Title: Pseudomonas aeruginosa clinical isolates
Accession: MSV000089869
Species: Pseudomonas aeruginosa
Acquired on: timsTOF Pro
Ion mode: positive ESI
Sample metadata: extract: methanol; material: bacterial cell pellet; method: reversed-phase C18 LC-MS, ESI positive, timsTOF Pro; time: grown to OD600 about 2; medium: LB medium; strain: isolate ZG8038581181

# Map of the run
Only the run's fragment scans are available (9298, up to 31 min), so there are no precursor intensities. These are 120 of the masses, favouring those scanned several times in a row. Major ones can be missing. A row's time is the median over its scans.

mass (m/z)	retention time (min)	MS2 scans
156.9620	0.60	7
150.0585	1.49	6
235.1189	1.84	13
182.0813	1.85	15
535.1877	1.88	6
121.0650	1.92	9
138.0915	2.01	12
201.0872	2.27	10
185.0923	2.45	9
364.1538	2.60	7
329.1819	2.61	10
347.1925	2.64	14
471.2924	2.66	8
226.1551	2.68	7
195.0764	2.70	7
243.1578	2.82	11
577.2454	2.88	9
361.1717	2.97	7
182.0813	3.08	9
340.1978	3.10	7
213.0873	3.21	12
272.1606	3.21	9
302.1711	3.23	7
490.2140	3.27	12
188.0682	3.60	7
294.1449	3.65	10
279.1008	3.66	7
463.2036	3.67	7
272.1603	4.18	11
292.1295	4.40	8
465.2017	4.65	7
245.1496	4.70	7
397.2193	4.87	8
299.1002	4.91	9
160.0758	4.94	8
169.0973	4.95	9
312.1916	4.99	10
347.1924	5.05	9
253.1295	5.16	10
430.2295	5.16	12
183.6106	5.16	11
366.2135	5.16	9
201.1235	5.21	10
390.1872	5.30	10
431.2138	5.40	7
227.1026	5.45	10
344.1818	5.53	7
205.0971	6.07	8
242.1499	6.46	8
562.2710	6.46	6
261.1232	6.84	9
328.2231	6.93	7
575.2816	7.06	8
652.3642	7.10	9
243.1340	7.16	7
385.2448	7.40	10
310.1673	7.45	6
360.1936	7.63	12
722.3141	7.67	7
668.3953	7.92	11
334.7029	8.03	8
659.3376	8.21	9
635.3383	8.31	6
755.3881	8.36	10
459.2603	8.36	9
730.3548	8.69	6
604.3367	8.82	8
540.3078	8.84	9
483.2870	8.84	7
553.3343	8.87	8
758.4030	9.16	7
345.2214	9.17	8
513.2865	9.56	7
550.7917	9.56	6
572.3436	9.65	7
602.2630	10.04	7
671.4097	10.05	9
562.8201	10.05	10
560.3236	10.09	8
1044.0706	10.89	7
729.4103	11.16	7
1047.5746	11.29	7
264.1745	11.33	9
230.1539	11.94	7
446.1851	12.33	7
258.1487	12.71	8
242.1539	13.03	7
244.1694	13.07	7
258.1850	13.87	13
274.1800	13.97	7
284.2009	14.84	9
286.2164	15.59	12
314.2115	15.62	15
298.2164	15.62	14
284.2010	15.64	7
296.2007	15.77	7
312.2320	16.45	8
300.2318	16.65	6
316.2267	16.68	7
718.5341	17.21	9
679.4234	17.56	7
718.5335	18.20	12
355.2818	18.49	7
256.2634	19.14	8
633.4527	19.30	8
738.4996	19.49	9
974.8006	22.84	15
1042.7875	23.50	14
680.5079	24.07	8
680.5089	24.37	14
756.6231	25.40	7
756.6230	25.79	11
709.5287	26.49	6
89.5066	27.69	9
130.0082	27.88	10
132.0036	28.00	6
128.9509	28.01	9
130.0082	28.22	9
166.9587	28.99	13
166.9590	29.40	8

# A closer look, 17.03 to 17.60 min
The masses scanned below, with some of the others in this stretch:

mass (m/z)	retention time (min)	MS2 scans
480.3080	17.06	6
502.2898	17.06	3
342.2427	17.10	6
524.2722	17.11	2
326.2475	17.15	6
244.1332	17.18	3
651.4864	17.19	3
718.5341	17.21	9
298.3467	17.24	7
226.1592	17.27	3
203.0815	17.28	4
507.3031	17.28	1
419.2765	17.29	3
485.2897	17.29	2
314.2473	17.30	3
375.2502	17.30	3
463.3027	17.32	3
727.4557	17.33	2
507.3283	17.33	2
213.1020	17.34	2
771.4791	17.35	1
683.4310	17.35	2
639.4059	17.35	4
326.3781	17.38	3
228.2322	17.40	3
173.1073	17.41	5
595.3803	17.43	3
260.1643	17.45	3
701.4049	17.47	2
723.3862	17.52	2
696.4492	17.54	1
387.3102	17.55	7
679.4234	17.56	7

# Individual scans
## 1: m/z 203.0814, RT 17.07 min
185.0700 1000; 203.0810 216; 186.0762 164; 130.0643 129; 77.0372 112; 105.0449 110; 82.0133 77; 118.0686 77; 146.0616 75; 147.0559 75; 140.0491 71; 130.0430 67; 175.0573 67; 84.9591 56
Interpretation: Ion formula C11H11N2O2+; adduct and structure open. A better scan would help confirm this.

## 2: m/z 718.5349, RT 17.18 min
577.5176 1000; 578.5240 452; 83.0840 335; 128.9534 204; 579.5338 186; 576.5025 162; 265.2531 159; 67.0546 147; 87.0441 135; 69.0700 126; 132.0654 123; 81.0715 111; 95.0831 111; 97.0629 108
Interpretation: phosphatidylethanolamine; PE 34:1; C39H76NO8P; [M+H]+. Only the total of carbons and double bonds is known.
Fragment ions: m/z 67.0546 C5H7+ | m/z 69.0700 C5H9+ | m/z 87.0441 C4H7O2+ | m/z 132.0654 C5H10NO3+ | m/z 265.2531 C18H33O+ | m/z 577.5176 C37H69O4+ | m/z 579.5338 C37H71O4+

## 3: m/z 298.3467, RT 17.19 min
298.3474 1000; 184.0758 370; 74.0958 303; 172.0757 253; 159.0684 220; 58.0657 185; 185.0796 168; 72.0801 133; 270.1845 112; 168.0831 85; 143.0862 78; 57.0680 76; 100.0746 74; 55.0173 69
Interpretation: Low-mass fragments fit 74.0958 C4H12N+, 58.0657 C3H8N+, 55.0173 C3H3O+. No confident formula. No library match.

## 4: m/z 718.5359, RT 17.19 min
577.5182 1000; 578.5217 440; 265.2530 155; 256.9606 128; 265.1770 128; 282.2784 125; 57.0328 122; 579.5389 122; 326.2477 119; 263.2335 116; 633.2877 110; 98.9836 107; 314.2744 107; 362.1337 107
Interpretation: PE 34:1, C39H76NO8P, [M+H]+; phosphatidylethanolamine by its class-specific fragments.
Fragment ions: m/z 57.0328 C3H5O+ | m/z 98.9836 H4O4P+ | m/z 265.2530 C18H33O+ | m/z 282.2784 C18H36NO+ | m/z 326.2477 C22H32NO+ | m/z 577.5182 C37H69O4+

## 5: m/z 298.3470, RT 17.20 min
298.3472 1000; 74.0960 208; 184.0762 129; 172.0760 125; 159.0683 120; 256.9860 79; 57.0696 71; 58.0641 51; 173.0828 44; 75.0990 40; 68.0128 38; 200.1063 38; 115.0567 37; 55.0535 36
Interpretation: Low-mass fragments fit 74.0960 C4H12N+, 68.0128 C3H2NO+, 57.0696 C4H9+. No confident formula. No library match.

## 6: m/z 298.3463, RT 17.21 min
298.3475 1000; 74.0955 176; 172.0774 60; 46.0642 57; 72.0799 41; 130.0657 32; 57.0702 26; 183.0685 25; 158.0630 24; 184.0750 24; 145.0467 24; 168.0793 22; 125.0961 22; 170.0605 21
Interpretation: Ion formula C20H44N+; adduct and structure open.

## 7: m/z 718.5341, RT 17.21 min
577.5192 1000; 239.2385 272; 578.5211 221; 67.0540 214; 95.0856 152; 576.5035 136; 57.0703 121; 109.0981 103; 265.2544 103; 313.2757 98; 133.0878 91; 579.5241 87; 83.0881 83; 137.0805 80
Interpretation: Fragments are those of a phosphatidylethanolamine. Mass fits PE 34:1, C39H76NO8P, as [M+H]+.
Fragment ions: m/z 57.0703 C4H9+ | m/z 67.0540 C5H7+ | m/z 95.0856 C7H11+ | m/z 137.0805 C5H13O4+ | m/z 577.5192 C37H69O4+

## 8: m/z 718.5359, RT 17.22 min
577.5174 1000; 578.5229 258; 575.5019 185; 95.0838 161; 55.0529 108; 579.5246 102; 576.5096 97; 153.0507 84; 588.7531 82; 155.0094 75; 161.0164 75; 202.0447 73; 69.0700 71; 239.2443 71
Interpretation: Level 3: PE 34:1 | C39H76NO8P | [M+H]+. Sum composition; the individual chains are not resolved.
Fragment ions: m/z 69.0700 C5H9+ | m/z 575.5019 C37H67O4+ | m/z 576.5096 C33H71NO4P+ | m/z 577.5174 C37H69O4+

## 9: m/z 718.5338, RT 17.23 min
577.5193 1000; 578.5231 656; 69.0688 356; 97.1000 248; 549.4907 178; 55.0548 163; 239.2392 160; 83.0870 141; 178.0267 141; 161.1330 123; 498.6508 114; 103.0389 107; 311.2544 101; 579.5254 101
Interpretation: Low-mass fragments fit 161.1330 C12H17+, 103.0389 C4H7O3+, 55.0548 C4H7+. No confident formula. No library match.

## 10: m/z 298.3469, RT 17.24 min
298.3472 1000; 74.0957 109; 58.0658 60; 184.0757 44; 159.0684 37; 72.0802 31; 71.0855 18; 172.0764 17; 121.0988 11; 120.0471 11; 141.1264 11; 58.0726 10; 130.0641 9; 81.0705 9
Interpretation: Low-mass fragments fit 81.0705 C6H9+, 72.0802 C4H10N+, 71.0855 C5H11+, 58.0658 C3H8N+. No confident formula. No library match.

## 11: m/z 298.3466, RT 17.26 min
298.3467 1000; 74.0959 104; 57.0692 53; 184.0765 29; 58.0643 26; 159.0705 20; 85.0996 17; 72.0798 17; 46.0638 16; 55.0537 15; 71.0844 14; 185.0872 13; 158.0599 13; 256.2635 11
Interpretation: Ion formula C20H44N+; adduct and structure open. Likely class: Organonitrogen compounds.
Fragment ions: m/z 55.0537 C4H7+ | m/z 57.0692 C4H9+ | m/z 58.0643 C3H8N+ | m/z 74.0959 C4H12N+ | m/z 298.3467 precursor

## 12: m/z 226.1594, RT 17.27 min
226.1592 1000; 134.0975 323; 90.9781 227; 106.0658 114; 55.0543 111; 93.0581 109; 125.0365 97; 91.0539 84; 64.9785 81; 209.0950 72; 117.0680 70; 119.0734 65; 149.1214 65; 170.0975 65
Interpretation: Ion formula C16H20N+; adduct and structure open. Likely class: Benzene and substituted derivatives.
Fragment ions: m/z 55.0543 C4H7+ | m/z 91.0539 C7H7+ | m/z 93.0581 C6H7N+• | m/z 106.0658 C7H8N+ | m/z 119.0734 C8H9N+• | m/z 134.0975 C9H12N+ | m/z 170.0975 C12H12N+ | m/z 226.1592 precursor

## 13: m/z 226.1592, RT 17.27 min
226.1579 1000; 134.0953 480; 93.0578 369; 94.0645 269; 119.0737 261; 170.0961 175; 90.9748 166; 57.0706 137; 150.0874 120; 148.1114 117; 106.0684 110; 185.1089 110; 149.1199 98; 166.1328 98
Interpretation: Ion formula C16H20N+; adduct and structure open.

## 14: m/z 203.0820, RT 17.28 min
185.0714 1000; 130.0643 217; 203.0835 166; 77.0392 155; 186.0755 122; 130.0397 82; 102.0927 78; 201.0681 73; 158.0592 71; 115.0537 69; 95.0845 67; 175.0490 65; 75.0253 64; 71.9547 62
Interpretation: [M+H]+ of C11H10N2O2, probably Vasicinone, O=c1c2ccccc2nc2n1CCC2O. Likely class: Diazanaphthalenes. A better scan would help confirm this.
Fragment ions: m/z 77.0392 C6H5+ phenyl | m/z 115.0537 C9H7+ | m/z 130.0643 C9H8N+ | m/z 158.0592 C10H8NO+ | m/z 185.0714 C11H9N2O+ | m/z 203.0835 precursor
Structure candidates for C11H10N2O2 [M+H]+, most likely first: 82% Vasicinone, O=c1c2ccccc2nc2n1CCC2O | 18% something else

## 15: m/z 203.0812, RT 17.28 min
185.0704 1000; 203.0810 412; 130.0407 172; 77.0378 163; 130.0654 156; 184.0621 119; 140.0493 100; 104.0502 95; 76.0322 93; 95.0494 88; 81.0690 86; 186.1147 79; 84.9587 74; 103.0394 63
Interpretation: Vasicinone, O=c1c2ccccc2nc2n1CCC2O or a close isomer (C11H10N2O2, [M+H]+). Likely class: Diazanaphthalenes.
Fragment ions: m/z 77.0378 C6H5+ | m/z 95.0494 C6H7O+ | m/z 104.0502 C7H6N+ | m/z 130.0407 C9H6O+• | m/z 130.0654 C9H8N+ | m/z 140.0493 C10H6N+ | m/z 185.0704 C11H9N2O+ | m/z 203.0810 precursor
Structure candidates for C11H10N2O2 [M+H]+, most likely first: 43% Vasicinone, O=c1c2ccccc2nc2n1CCC2O | 57% something else

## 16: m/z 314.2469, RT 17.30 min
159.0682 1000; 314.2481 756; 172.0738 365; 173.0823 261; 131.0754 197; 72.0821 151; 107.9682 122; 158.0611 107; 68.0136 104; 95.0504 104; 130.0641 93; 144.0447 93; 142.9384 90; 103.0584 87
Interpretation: Ion C21H32NO+, likely [M+H]+ of C21H31NO; structure open. Likely class: Quinolines and derivatives. A better scan would help confirm this.
Fragment ions: m/z 68.0136 C3H2NO+ | m/z 144.0447 C9H6NO+ | m/z 158.0611 C10H8NO+ | m/z 159.0682 C10H9NO+• | m/z 314.2481 precursor

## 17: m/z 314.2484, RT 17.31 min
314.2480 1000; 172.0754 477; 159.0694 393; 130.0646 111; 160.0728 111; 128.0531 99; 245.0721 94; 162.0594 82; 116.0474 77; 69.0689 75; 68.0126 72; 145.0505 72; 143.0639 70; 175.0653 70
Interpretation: Ion formula C21H32NO+; adduct and structure open. A better scan would help confirm this.

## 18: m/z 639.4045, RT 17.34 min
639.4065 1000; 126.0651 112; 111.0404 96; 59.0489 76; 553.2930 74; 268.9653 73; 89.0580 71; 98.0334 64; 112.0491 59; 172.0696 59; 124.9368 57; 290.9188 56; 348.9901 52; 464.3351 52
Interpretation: Tentative composition C33H60NaO10+. A better scan would help confirm this.

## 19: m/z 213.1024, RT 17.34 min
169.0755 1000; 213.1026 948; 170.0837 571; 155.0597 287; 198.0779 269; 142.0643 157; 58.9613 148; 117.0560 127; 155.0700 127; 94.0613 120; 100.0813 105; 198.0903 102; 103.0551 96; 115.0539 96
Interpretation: Ion C13H13N2O+, likely [M+H]+ of C13H12N2O; structure open. A better scan would help confirm this.
Fragment ions: m/z 103.0551 C8H7+ | m/z 115.0539 C9H7+ | m/z 142.0643 C10H8N+ | m/z 155.0597 C10H7N2+ | m/z 169.0755 C11H9N2+ | m/z 170.0837 C11H10N2+• | m/z 213.1026 precursor
Structure candidates for C13H12N2O [M+H]+, most likely first: 35% Harmine, COc1ccc2c(c1)[nH]c1c(C)nccc12 | 9% 6-Methoxyharman, COc1ccc2[nH]c3c(C)nccc3c2c1 | 56% something else

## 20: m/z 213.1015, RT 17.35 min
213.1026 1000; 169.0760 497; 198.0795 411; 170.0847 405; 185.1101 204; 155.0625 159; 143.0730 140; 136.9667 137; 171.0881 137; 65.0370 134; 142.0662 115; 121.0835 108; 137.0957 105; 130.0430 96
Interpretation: Ion C13H13N2O+, likely [M+H]+ of C13H12N2O; structure open. A better scan would help confirm this.
Fragment ions: m/z 142.0662 C10H8N+ | m/z 143.0730 C10H9N+• | m/z 169.0760 C11H9N2+ | m/z 170.0847 C11H10N2+• | m/z 198.0795 C12H10N2O+• | m/z 213.1026 precursor
Structure candidates for C13H12N2O [M+H]+, most likely first: 31% Harmine, COc1ccc2c(c1)[nH]c1c(C)nccc12 | 9% 6-Methoxyharman, COc1ccc2[nH]c3c(C)nccc3c2c1 | 60% something else

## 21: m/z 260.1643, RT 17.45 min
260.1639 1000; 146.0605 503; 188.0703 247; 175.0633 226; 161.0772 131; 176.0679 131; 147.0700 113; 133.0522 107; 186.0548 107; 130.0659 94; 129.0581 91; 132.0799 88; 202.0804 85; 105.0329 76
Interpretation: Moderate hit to 2-heptyl-3-hydroxy-4(1H)-Quinolone, CCCCCCCc1[nH]c2ccccc2c(=O)c1O; C16H21NO2 as [M+H]+. The formula is firmer than the structure. Belongs to Organoheterocyclic compounds > Quinolines and derivatives.
Fragment ions: m/z 130.0659 C9H8N+ | m/z 133.0522 C8H7NO+• | m/z 146.0605 C9H8NO+ | m/z 175.0633 C10H9NO2+• | m/z 188.0703 C11H10NO2+ | m/z 260.1639 precursor

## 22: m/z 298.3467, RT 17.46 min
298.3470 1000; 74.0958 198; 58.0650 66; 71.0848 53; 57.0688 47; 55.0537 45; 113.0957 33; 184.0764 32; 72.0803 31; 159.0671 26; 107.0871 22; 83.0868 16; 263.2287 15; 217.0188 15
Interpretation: Ion formula C20H44N+; adduct and structure open. Likely class: Organonitrogen compounds.
Fragment ions: m/z 55.0537 C4H7+ | m/z 58.0650 C3H8N+ | m/z 71.0848 C5H11+ | m/z 72.0803 C4H10N+ | m/z 74.0958 C4H12N+ | m/z 298.3470 precursor

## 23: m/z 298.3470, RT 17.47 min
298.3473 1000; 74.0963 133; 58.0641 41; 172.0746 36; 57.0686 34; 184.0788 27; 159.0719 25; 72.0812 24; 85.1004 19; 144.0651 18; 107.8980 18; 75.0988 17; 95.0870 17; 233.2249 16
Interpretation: Ion formula C20H44N+; adduct and structure open.

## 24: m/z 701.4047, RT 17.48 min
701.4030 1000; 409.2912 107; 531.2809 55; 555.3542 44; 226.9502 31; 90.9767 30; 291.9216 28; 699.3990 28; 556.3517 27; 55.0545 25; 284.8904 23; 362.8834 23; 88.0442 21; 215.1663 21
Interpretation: Low-mass fragments fit 55.0545 C4H7+. No confident formula. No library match.

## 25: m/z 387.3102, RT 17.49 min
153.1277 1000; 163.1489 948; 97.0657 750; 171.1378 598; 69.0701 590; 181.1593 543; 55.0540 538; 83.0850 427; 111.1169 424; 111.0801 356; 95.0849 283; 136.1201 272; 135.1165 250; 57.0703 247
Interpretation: Tentative composition C22H43O5+.
Fragment ions: m/z 55.0540 C4H7+ | m/z 57.0703 C4H9+ | m/z 69.0701 C5H9+ | m/z 83.0850 C6H11+ | m/z 95.0849 C7H11+ | m/z 97.0657 C6H9O+ | m/z 111.0801 C7H11O+ | m/z 111.1169 C8H15+ | m/z 135.1165 C10H15+ | m/z 153.1277 C10H17O+ | m/z 163.1489 C12H19+ | m/z 171.1378 C10H19O2+ | m/z 181.1593 C12H21O+

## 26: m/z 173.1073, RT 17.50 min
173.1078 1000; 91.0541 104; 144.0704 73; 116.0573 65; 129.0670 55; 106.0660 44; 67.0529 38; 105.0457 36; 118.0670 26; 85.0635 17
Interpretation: Ion formula C11H13N2+; adduct and structure open.

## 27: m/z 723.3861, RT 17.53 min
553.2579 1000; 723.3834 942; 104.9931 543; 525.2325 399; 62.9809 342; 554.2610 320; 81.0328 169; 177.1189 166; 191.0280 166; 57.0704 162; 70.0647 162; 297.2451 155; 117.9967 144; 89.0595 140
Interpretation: Low-mass fragments fit 89.0595 C4H9O2+, 70.0647 C4H8N+, 57.0704 C4H9+. Possible markers: 70.0647 (proline immonium). No confident formula. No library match.

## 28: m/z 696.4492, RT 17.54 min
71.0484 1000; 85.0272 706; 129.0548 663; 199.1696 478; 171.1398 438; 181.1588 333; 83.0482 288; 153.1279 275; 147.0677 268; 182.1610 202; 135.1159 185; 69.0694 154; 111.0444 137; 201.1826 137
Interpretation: Ion formula C34H66NO13+; adduct and structure open.
Fragment ions: m/z 69.0694 C5H9+ | m/z 71.0484 C4H7O+ | m/z 83.0482 C5H7O+ | m/z 111.0444 C6H7O2+ | m/z 129.0548 C6H9O3+ | m/z 153.1279 C10H17O+ | m/z 181.1588 C12H21O+ | m/z 199.1696 C12H23O2+

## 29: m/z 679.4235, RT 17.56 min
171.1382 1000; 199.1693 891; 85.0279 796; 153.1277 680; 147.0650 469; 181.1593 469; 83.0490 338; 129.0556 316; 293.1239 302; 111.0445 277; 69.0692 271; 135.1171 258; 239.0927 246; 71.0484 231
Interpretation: Tentatively CCCCCCCCCC(CC(=O)OC(CCCCCCC)CC(=O)O)OC1OC(C)C(O)C(O)C1OC1OC(C)C(O)C(O)C1O or a related isomer (C34H62O13, [M+H]+). Likely class: Fatty Acyls.
Fragment ions: m/z 69.0692 C5H9+ | m/z 71.0484 C4H7O+ | m/z 83.0490 C5H7O+ | m/z 85.0279 C4H5O2+ | m/z 111.0445 C6H7O2+ | m/z 129.0556 C6H9O3+ | m/z 135.1171 C10H15+ | m/z 147.0650 C6H11O4+ | m/z 153.1277 C10H17O+ | m/z 171.1382 C10H19O2+ | m/z 181.1593 C12H21O+ | m/z 199.1693 C12H23O2+ | m/z 293.1239 C12H21O8+
Structure candidates for C34H62O13 [M+H]+, most likely first: 11% CCCCCCCCCC(CC(=O)OC(CCCCCCC)CC(=O)O)OC1OC(C)C(O)C(O)C1OC1OC(C)C(O)C(O)C1O | 4% CCCCCCCCCC(CC(=O)O)OC(=O)CC(CCCCCCC)OC1OC(C)C(O)C(O)C1OC1OC(C)C(O)C(O)C1O | 85% something else

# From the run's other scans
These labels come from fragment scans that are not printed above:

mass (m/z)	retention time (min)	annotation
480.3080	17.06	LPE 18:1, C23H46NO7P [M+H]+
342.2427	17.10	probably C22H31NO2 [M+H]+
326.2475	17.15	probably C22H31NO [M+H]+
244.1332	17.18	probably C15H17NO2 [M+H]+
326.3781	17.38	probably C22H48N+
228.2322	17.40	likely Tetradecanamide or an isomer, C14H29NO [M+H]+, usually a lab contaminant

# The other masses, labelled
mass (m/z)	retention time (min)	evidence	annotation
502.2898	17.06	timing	probably [M+Na]+ of the molecule that gives 480.3080 (LPE 18:1)
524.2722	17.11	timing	probably [M+2Na-H]+ of the molecule that gives 480.3080 (LPE 18:1)
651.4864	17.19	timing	probably [2M+H]+ of the molecule that gives 326.2475 (C22H31NO)
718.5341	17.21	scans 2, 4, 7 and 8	PE 34:1, C39H76NO8P [M+H]+
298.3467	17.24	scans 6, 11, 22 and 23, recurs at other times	probably C20H44N+ (perhaps background, or a peak's tail)
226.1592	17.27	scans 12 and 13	C16H20N+
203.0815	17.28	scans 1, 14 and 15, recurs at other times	likely Vasicinone, C11H10N2O2 [M+H]+ (perhaps background, or a peak's tail)
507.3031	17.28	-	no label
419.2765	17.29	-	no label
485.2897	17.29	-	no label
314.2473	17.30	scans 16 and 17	probably C21H31NO [M+H]+
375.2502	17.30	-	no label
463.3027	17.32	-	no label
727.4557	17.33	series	probably a PEG-type polymer or detergent, one of a series 44.026 Da apart in neutral mass
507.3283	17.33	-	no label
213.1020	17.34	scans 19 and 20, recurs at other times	probably C13H12N2O [M+H]+ (perhaps background, or a peak's tail)
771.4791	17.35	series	probably a PEG-type polymer or detergent, one of a series 44.026 Da apart in neutral mass
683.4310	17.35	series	probably a PEG-type polymer or detergent, one of a series 44.026 Da apart in neutral mass
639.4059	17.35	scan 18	tentatively C33H60NaO10+, in a PEG-type series, so probably a contaminant
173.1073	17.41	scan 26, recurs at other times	probably C11H13N2+ (perhaps background, or a peak's tail)
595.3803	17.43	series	probably a PEG-type polymer or detergent, one of a series 44.026 Da apart in neutral mass
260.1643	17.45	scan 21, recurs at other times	tentatively 2-heptyl-3-hydroxy-4(1H)-Quinolone or an isomer, C16H21NO2 [M+H]+ (perhaps background, or a peak's tail)
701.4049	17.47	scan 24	no label
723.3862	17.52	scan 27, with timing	probably [M+2Na-H]+ of the molecule that gives 679.4234 (C34H62O13)
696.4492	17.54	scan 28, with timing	probably [M+NH4]+ of the molecule that gives 679.4234 (C34H62O13)
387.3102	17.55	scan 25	tentatively C22H43O5+
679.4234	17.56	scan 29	tentatively CCCCCCCCCC(CC(=O)OC(CCCCCCC)CC(=O)O)OC1OC(C)C(O)C(O)C1OC1OC(C)C(O)C(O)C1O or an isomer, C34H62O13 [M+H]+

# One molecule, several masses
- At 17.06 min, 3 masses probably come from one molecule, LPE 18:1 (C23H46NO7P): 480.3080 [M+H]+, 502.2898 [M+Na]+ and 524.2722 [M+2Na-H]+.
- At 17.15 min, 2 masses probably come from one molecule, C22H31NO: 326.2475 [M+H]+ and 651.4864 [2M+H]+.
- At 17.56 min, 3 masses probably come from one molecule, tentatively CCCCCCCCCC(CC(=O)OC(CCCCCCC)CC(=O)O)OC1OC(C)C(O)C(O)C1OC1OC(C)C(O)C(O)C1O or an isomer (C34H62O13): 679.4234 [M+H]+, 696.4492 [M+NH4]+ and 723.3862 [M+2Na-H]+.